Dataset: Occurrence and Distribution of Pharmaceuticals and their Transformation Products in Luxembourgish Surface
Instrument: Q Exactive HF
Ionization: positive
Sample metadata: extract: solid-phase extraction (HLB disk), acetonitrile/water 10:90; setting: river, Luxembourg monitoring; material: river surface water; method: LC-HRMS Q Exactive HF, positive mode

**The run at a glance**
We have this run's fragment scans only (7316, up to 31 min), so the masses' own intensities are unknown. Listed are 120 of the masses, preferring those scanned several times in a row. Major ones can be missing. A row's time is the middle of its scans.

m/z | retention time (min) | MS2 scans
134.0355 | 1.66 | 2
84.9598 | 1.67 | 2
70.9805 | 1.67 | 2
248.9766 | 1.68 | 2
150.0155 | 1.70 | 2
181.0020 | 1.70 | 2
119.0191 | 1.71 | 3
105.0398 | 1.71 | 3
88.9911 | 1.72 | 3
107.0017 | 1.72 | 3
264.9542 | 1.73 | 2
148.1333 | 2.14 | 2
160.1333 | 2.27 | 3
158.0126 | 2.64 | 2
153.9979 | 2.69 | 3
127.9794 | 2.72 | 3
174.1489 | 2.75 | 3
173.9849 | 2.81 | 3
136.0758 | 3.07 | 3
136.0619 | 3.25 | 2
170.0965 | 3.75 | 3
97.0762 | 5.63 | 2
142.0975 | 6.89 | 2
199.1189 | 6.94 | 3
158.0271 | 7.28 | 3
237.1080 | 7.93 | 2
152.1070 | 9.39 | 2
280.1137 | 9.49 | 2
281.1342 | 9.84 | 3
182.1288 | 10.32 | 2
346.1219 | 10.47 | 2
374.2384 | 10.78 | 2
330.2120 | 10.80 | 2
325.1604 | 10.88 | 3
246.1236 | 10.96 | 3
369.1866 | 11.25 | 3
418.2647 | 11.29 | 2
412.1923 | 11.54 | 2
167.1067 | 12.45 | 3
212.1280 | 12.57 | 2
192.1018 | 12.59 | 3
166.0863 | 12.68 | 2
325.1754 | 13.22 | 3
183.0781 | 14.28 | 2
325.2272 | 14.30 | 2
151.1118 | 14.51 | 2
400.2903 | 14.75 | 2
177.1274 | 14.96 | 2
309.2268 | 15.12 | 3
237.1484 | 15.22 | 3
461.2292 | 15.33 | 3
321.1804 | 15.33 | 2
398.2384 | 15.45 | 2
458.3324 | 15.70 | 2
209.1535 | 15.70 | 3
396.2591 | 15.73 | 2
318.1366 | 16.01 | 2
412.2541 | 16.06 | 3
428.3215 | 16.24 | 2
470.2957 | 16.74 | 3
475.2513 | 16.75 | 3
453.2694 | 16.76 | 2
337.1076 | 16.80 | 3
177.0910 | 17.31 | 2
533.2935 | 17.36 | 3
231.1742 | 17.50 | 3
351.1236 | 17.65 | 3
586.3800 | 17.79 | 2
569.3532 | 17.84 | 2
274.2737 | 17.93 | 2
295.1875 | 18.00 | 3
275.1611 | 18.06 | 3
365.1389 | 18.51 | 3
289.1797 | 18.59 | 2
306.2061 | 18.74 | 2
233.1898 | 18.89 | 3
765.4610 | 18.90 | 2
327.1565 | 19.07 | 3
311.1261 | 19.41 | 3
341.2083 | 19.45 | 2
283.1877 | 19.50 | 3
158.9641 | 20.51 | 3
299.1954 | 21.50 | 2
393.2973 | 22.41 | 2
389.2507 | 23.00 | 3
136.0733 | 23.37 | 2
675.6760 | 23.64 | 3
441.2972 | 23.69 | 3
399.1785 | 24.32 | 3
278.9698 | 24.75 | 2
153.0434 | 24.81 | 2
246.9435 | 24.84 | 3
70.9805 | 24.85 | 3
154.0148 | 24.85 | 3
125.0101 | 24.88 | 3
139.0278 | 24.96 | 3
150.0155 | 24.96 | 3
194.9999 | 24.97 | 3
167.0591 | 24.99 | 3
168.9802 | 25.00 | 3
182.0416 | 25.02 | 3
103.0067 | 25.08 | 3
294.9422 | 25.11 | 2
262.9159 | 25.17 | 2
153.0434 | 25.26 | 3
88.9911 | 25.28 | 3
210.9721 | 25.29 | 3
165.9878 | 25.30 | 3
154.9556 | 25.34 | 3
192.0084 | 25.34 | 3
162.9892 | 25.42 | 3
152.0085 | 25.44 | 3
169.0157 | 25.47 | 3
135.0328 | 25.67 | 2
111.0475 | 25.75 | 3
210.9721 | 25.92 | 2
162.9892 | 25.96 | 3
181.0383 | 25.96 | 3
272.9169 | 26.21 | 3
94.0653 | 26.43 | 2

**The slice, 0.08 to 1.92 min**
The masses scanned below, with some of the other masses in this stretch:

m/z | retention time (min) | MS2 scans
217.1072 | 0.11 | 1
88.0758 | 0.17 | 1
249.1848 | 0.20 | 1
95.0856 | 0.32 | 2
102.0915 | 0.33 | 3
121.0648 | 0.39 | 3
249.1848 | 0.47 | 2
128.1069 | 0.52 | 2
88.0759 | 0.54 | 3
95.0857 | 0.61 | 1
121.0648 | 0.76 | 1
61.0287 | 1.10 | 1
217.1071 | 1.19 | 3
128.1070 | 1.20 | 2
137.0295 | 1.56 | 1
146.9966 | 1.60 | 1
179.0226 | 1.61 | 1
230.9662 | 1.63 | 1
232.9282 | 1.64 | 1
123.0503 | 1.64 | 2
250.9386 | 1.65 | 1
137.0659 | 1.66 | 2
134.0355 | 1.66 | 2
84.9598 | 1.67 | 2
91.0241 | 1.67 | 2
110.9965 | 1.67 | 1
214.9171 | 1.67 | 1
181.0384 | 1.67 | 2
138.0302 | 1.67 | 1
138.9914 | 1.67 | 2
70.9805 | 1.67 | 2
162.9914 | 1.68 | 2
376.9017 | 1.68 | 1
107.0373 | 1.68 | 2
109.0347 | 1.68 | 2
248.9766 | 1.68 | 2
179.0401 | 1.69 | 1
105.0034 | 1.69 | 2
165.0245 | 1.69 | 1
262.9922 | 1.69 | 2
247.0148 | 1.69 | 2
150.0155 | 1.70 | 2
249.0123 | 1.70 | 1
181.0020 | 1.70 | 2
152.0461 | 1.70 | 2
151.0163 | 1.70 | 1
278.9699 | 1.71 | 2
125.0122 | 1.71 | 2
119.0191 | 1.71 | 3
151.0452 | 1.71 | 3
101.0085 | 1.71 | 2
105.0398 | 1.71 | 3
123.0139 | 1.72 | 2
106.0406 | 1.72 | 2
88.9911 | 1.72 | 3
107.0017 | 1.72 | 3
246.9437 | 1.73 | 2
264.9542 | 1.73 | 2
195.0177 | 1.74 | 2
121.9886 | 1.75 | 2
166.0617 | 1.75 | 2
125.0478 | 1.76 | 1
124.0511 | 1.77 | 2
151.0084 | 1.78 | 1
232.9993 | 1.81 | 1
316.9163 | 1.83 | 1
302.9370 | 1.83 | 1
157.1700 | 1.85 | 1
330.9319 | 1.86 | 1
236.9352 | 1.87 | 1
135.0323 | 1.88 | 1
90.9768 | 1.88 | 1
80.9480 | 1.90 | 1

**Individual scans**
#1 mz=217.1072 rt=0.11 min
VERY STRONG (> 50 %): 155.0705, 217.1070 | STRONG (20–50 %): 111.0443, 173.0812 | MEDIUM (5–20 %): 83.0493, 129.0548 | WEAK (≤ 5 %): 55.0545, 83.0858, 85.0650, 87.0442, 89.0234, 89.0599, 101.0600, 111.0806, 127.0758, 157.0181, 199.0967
Ion formula C10H17O5+; adduct and structure open.

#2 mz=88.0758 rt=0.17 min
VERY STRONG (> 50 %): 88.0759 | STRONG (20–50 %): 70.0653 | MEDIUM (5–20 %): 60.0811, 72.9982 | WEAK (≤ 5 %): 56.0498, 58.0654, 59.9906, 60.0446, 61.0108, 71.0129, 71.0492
C4H10NO+; most likely C4H9NO as [M+H]+. No structure assigned.
Structure candidates for C4H9NO [M+H]+, most likely first: 2-(1-Aziridinyl)ethanol, OCCN1CC1: 0.16; butanal oxime, CCCC=NO: 0.03; N-propylformamide, CCCNC=O: 0.03; none of these: 0.78

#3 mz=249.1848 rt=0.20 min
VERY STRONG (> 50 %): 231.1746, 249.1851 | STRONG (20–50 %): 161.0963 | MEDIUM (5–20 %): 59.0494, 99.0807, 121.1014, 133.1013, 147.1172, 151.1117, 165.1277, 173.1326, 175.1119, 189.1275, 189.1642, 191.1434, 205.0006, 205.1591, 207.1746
C16H25O2+; most likely C16H24O2 as [M+H]+. No structure assigned.

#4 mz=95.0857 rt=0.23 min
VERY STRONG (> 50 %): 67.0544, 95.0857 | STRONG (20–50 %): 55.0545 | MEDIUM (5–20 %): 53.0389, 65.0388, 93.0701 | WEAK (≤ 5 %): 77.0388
Ion formula C7H11+; adduct and structure open.

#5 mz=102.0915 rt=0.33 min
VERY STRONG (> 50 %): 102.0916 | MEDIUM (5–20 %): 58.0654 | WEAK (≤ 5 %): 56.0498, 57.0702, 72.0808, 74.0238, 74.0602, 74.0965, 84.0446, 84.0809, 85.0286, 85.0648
Ion formula C5H12NO+; adduct and structure open.

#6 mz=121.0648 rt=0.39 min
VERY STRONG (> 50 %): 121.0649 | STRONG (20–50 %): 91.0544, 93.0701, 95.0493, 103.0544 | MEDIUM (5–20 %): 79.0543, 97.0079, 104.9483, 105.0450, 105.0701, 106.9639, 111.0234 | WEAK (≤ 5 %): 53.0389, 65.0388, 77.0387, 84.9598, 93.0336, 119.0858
Ion formula C8H9O+; adduct and structure open.

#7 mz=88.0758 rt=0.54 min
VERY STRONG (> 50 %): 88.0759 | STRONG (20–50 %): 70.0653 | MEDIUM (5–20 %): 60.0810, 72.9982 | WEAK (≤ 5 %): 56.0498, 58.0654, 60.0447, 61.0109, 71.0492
C4H10NO+; most likely C4H9NO as [M+H]+. No structure assigned.
Structure candidates for C4H9NO [M+H]+, most likely first: 3-iminobutan-2-ol, CC(=N)C(C)O: 0.06; 4-iminobutan-2-ol, CC(O)CC=N: 0.06; 4-iminobutan-1-ol, N=CCCCO: 0.05; none of these: 0.83

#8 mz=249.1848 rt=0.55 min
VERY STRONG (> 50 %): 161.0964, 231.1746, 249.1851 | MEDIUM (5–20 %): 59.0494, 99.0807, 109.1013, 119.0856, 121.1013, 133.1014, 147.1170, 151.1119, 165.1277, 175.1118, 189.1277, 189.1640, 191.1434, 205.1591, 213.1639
C16H25O2+; most likely C16H24O2 as [M+H]+. No structure assigned.

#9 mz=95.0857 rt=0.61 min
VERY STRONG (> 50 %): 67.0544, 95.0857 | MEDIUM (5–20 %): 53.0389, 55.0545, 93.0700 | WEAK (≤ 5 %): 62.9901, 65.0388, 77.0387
Ion formula C7H11+; adduct and structure open.

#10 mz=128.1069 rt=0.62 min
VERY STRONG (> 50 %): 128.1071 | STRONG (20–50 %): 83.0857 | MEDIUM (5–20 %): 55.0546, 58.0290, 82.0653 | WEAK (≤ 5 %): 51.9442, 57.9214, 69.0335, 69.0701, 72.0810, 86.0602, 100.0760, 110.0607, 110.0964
Ion formula C7H14NO+; adduct and structure open.

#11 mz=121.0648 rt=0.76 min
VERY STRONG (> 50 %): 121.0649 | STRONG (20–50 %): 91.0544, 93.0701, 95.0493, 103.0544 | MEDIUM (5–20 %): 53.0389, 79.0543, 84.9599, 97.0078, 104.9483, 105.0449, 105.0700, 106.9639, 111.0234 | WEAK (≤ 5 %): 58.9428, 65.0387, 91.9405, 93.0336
Ion formula C8H9O+; adduct and structure open.

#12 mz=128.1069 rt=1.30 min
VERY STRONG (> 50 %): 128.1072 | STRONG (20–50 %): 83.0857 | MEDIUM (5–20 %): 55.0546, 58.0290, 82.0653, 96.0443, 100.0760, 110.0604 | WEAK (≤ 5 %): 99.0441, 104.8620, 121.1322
Ion formula C7H14NO+; adduct and structure open.
Structure candidates for C7H13NO [M+H]+, most likely first: N-Cyclohexylformamide, O=CNC1CCCCC1: 0.21; none of these: 0.79

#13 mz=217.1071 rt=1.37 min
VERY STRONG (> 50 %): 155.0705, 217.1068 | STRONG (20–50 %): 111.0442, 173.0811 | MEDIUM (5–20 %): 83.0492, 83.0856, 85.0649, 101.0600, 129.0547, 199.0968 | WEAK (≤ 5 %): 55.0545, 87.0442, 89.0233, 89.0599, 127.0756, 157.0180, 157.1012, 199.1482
Ion formula C10H17O5+; adduct and structure open.

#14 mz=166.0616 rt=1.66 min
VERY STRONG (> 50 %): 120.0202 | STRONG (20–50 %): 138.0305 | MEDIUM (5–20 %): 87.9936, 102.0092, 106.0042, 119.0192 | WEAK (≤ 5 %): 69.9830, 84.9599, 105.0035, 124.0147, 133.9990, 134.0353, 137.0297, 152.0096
C7H8N3O2+; most likely C7H7N3O2 as [M+H]+. No structure assigned.

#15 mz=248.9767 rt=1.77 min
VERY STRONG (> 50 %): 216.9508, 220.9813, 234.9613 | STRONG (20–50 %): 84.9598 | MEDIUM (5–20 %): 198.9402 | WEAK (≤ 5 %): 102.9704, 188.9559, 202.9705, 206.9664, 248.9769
Likely inorganic or metal-containing ion.

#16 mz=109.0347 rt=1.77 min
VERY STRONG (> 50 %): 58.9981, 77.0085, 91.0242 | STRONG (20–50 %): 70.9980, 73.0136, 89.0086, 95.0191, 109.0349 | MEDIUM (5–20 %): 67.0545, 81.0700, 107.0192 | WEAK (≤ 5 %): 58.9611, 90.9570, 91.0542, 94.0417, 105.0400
Reads as magnesium adduct ion (MgCH9O4+).

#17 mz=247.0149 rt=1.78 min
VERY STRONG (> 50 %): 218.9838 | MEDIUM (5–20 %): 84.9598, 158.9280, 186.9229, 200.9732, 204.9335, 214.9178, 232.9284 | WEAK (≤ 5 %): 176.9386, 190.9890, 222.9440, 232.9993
Likely inorganic or metal-containing ion.

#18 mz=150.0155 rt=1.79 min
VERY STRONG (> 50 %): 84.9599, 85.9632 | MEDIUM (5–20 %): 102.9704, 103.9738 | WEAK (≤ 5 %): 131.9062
Likely inorganic or metal-containing ion.

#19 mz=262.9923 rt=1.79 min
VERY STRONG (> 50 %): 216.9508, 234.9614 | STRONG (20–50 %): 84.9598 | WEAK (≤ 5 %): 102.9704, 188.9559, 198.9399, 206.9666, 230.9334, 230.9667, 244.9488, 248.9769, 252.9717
Likely inorganic or metal-containing ion.

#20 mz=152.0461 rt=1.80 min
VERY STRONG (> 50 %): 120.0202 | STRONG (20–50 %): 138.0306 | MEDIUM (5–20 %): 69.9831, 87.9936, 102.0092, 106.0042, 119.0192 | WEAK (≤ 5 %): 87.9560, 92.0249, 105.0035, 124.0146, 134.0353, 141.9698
Neutral losses: CH4O to 120.0202, C2H6O to 106.0042. C6H6N3O2+; most likely C6H5N3O2 as [M+H]+. No structure assigned.

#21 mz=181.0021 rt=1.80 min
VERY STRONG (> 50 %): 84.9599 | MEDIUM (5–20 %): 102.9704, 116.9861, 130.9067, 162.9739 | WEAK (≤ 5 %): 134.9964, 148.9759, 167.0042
Likely inorganic or metal-containing ion.

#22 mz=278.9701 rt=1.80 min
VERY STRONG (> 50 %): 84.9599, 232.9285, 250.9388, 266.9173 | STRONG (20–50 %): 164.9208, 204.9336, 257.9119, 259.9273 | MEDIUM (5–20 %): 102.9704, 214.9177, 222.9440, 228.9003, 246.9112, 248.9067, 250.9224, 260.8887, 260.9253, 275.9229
Likely inorganic or metal-containing ion.

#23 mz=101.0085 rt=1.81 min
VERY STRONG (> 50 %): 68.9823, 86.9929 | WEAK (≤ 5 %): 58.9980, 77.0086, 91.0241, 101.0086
Reads as magnesium adduct ion (MgC2H5O3+).

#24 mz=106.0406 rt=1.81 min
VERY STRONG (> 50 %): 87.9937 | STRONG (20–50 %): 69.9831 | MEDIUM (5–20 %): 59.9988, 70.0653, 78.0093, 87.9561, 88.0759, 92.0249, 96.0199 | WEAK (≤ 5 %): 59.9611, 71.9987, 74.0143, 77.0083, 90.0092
Neutral losses: C2H4 to 78.0093. By mass alone: 70.0653 C4H8N+.

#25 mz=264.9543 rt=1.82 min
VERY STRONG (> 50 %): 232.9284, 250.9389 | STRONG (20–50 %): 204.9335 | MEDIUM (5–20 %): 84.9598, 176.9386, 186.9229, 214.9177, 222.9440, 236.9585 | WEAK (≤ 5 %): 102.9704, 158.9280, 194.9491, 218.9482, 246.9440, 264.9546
Likely inorganic or metal-containing ion.

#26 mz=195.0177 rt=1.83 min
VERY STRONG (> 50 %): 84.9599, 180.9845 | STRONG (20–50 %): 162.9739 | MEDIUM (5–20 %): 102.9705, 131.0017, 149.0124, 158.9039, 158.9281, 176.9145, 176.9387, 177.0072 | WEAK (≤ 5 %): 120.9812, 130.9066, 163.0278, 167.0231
Likely inorganic or metal-containing ion.

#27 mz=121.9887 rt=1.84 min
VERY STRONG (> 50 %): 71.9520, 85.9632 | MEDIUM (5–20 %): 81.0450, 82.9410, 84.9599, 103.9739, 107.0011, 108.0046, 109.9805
Likely inorganic or metal-containing ion.

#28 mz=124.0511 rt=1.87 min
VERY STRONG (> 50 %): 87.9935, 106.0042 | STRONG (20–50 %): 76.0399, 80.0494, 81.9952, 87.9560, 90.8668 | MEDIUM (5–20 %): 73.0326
By mass alone: 80.0494 C5H6N+.

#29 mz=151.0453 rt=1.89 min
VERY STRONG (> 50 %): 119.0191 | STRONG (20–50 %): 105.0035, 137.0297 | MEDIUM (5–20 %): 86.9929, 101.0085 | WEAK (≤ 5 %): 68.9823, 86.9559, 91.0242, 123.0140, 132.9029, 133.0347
Neutral losses: CH4O to 119.0191, C2H6O to 105.0035.

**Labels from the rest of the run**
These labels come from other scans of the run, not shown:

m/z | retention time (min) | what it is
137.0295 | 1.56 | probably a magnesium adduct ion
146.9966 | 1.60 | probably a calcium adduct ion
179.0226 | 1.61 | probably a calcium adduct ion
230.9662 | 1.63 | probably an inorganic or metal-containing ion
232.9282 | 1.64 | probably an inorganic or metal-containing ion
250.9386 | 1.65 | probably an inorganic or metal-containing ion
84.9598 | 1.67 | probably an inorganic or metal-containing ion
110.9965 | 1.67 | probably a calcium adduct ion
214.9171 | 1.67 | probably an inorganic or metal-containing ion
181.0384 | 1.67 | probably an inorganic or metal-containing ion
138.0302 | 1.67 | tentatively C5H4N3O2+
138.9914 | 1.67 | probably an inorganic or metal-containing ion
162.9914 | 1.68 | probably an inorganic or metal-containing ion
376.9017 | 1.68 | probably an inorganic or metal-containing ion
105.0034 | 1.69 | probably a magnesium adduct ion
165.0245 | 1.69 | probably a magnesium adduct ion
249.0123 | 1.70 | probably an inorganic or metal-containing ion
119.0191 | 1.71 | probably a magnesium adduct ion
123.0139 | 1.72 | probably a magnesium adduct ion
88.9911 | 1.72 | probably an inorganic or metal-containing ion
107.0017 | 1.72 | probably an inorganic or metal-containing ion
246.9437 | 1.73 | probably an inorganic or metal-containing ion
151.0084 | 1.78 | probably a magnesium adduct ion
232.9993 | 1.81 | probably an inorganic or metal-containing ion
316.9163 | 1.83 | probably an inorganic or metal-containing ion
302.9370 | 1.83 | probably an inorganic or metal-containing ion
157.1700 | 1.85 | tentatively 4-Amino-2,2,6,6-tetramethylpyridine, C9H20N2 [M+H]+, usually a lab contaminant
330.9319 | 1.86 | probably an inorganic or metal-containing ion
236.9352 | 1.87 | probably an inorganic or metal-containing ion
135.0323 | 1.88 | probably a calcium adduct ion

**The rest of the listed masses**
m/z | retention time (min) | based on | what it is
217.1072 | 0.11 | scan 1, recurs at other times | C10H17O5+ (perhaps background, or a peak's tail)
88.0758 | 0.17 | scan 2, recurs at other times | probably C4H9NO [M+H]+ (perhaps background, or a peak's tail)
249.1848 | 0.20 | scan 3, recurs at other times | probably C16H24O2 [M+H]+ (perhaps background, or a peak's tail)
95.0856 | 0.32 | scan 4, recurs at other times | C7H11+ (perhaps background, or a peak's tail)
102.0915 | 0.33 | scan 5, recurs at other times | C5H12NO+ (perhaps background, or a peak's tail)
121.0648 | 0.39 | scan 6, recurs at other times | C8H9O+ (perhaps background, or a peak's tail)
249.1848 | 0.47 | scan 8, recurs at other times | probably C16H24O2 [M+H]+ (perhaps background, or a peak's tail)
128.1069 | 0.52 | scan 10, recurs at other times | C7H14NO+ (perhaps background, or a peak's tail)
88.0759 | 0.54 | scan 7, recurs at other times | probably C4H9NO [M+H]+ (perhaps background, or a peak's tail)
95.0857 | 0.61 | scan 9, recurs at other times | C7H11+ (perhaps background, or a peak's tail)
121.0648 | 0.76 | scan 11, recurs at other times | C8H9O+ (perhaps background, or a peak's tail)
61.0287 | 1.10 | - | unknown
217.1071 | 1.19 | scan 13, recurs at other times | C10H17O5+ (perhaps background, or a peak's tail)
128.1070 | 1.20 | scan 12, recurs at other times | C7H14NO+ (perhaps background, or a peak's tail)
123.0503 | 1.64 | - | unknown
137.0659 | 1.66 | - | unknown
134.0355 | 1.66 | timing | probably [M+H-H2O]+ of the molecule that gives 152.0461 (C6H5N3O2)
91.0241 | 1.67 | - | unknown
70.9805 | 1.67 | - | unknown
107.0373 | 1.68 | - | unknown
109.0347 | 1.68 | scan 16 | probably a magnesium adduct ion
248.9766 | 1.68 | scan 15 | probably an inorganic or metal-containing ion
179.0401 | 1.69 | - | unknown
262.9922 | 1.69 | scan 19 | probably an inorganic or metal-containing ion
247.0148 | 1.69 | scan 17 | probably an inorganic or metal-containing ion
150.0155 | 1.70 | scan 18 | probably an inorganic or metal-containing ion
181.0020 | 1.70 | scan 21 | probably an inorganic or metal-containing ion
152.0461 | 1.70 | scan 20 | probably C6H5N3O2 [M+H]+
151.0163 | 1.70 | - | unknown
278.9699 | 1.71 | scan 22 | probably an inorganic or metal-containing ion
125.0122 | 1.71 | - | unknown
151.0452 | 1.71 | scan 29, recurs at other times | unknown (perhaps background, or a peak's tail)
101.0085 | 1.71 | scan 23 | probably a magnesium adduct ion
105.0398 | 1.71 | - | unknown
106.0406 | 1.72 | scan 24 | unknown
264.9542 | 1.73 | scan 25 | probably an inorganic or metal-containing ion
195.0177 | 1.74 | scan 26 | probably an inorganic or metal-containing ion
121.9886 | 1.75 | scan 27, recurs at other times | probably an inorganic or metal-containing ion (perhaps background, or a peak's tail)
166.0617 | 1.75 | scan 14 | probably C7H7N3O2 [M+H]+
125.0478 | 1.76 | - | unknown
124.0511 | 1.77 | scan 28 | unknown
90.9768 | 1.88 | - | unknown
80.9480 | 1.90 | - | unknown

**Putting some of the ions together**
- At 1.70 min, 2 masses probably come from one molecule, C6H5N3O2: 152.0461 [M+H]+ and 134.0355 [M+H-H2O]+.